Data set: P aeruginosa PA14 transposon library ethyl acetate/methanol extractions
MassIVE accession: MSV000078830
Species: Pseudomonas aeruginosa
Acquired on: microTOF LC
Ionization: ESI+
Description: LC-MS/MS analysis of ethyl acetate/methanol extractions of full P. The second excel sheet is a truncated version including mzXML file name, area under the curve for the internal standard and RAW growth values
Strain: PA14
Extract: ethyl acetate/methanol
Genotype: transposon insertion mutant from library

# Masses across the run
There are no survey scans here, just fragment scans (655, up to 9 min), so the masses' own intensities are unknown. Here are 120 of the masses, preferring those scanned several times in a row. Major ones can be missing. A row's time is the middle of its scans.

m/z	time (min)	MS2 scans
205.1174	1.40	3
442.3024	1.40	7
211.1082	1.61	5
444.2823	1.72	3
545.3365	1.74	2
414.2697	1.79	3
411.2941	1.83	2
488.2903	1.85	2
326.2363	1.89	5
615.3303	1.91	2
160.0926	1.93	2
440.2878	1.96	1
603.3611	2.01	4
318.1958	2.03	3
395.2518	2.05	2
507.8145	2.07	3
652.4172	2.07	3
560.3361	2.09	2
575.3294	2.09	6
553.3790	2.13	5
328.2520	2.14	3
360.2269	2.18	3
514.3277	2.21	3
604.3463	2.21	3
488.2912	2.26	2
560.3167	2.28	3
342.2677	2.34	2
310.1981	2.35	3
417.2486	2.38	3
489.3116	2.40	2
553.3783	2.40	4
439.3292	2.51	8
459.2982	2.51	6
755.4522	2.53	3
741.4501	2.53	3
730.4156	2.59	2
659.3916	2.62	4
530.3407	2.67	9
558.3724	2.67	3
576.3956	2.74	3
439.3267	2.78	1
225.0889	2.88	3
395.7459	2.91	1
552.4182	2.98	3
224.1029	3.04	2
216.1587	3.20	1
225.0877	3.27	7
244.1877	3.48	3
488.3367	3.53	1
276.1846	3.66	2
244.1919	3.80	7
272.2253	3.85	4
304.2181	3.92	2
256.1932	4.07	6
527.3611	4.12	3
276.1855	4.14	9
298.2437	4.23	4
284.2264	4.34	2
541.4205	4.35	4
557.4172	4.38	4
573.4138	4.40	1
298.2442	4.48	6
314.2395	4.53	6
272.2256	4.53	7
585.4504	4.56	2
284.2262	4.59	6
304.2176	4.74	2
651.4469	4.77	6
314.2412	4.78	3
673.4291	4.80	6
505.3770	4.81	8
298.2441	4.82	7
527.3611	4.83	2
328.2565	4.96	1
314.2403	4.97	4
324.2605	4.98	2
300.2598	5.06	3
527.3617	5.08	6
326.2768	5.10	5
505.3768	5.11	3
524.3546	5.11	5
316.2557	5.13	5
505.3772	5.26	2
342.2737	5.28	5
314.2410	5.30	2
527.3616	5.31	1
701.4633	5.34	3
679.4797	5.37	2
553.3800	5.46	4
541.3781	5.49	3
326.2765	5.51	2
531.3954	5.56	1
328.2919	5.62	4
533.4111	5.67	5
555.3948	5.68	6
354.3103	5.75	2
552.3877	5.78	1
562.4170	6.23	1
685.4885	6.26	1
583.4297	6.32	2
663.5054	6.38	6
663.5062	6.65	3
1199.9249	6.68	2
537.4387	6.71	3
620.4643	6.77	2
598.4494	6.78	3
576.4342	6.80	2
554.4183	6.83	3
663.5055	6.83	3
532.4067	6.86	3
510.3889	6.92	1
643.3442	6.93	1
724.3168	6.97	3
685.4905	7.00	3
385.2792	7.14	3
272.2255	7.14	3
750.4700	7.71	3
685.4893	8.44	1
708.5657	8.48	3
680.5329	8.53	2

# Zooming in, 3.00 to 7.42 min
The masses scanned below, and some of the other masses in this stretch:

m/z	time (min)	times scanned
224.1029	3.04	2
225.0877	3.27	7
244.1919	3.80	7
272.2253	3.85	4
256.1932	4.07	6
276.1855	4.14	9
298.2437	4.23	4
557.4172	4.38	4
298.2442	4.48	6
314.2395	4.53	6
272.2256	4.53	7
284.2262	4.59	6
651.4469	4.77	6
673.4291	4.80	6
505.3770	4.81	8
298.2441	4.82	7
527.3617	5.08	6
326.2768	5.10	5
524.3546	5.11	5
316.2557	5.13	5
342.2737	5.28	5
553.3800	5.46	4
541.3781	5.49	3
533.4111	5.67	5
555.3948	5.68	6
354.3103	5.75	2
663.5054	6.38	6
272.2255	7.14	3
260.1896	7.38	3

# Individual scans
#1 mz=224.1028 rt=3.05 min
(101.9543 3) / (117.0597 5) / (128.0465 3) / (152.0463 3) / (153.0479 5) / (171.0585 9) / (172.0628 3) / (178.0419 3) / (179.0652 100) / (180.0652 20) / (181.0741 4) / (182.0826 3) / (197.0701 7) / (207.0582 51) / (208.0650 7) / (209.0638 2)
Tentative composition C13H11N4+. What was isolated is the M+1 isotope of that ion.

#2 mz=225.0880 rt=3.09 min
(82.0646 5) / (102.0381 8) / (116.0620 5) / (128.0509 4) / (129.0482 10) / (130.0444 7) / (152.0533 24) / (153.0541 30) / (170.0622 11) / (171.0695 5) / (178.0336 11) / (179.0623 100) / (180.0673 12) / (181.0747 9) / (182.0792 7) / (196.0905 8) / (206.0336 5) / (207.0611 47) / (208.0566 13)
Tentative composition C13H10N3O+. What was isolated is the M+1 isotope of that ion.

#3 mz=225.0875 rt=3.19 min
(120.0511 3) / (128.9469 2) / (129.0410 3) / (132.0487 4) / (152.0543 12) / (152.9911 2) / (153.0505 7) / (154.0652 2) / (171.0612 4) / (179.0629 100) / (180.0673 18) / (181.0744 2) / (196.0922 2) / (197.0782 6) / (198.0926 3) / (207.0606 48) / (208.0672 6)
Tentative composition C13H10N3O+. What was isolated is the M+1 isotope of that ion.

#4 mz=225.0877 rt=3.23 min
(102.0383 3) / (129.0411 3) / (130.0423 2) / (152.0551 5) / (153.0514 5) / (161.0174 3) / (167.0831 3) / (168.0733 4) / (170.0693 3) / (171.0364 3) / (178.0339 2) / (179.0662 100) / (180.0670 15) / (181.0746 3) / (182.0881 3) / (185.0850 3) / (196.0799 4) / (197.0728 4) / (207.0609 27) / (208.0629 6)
Tentative composition C13H10N3O+. What was isolated is the M+1 isotope of that ion.

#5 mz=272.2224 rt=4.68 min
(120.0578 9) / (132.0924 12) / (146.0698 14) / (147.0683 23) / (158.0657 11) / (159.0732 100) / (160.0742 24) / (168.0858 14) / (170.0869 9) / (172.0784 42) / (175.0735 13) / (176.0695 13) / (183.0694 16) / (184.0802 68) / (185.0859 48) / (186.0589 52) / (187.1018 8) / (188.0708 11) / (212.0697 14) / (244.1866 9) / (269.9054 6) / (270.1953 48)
Tentative composition C15H30NO3+. This scan alone may not settle the call. Much of the strong signal is not assigned to this ion.

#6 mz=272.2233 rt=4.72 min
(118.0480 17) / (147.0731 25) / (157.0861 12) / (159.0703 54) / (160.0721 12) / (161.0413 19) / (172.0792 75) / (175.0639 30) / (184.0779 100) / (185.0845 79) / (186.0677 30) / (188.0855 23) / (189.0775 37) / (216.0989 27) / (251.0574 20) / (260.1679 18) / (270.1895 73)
Tentative composition C15H30NO3+. Much of the strong signal is not assigned to this ion.

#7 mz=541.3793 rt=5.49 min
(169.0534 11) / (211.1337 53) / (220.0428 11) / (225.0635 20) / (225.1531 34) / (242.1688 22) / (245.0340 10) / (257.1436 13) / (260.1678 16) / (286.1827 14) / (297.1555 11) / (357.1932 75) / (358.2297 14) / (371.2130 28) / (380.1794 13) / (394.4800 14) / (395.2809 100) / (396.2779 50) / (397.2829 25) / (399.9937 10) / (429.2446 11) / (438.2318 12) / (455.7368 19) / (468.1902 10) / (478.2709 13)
Tentative composition C30H53O8+. This ion alone may not settle the call.

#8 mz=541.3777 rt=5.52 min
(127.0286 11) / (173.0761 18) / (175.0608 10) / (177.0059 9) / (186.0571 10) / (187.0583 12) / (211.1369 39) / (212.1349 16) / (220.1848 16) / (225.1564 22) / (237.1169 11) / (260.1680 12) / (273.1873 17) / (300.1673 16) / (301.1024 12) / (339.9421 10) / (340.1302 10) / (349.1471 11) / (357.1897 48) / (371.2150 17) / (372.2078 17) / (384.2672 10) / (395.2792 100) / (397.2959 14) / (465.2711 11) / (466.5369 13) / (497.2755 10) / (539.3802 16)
Tentative composition C30H53O8+. This ion alone may not settle the call.

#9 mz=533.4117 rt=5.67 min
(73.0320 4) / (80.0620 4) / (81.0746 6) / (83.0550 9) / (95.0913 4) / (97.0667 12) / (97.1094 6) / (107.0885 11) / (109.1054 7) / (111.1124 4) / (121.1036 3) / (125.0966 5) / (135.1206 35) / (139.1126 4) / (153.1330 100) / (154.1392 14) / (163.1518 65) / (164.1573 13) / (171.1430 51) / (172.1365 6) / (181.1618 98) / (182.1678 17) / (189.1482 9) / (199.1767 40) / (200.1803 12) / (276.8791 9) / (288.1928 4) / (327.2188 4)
Tentative composition C33H55O5+. What was isolated is the M+2 isotope of that ion.

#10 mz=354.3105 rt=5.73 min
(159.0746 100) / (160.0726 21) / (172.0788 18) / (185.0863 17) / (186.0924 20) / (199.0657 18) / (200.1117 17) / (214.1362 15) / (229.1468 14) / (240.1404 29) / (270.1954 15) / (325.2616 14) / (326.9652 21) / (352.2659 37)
Tentative composition C23H41NNa+. This ion alone may not settle the call.

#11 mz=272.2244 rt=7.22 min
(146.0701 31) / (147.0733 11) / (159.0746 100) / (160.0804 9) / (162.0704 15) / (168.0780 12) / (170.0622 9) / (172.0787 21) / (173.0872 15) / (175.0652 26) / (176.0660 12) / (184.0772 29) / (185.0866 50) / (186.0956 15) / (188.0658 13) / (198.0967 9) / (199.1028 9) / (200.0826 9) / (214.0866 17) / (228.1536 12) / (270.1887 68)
Tentative composition C15H30NO3+. This scan alone may not settle the call. Much of the strong signal is not assigned to this ion.

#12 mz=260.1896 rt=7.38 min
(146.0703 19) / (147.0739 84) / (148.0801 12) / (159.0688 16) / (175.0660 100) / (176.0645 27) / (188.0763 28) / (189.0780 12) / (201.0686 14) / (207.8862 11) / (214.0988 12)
Probably not a sample metabolite as such: calcium adduct ion, CaC12H30NO2+. Confidence 0.53.

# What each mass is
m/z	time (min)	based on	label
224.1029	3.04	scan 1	perhaps an isotope peak of C13H11N4+
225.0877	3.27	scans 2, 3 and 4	perhaps an isotope peak of C13H10N3O+
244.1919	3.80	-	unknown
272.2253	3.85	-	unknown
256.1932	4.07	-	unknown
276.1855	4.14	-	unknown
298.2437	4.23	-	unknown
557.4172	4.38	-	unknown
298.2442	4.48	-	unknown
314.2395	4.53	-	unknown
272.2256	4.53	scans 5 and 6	tentatively C15H30NO3+ (the spectrum may be mixed)
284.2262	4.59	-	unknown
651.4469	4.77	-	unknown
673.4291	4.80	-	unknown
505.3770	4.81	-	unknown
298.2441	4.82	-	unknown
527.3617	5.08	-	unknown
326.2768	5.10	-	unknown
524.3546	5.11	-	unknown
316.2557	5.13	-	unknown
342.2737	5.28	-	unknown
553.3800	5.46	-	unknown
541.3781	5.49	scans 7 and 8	tentatively C30H53O8+
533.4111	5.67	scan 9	perhaps an isotope peak of C33H55O5+
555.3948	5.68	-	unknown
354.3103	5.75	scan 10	tentatively C23H41NNa+
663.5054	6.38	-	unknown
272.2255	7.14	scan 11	tentatively C15H30NO3+ (the spectrum may be mixed)
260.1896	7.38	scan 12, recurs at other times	probably a calcium adduct ion (perhaps background, or a peak's tail)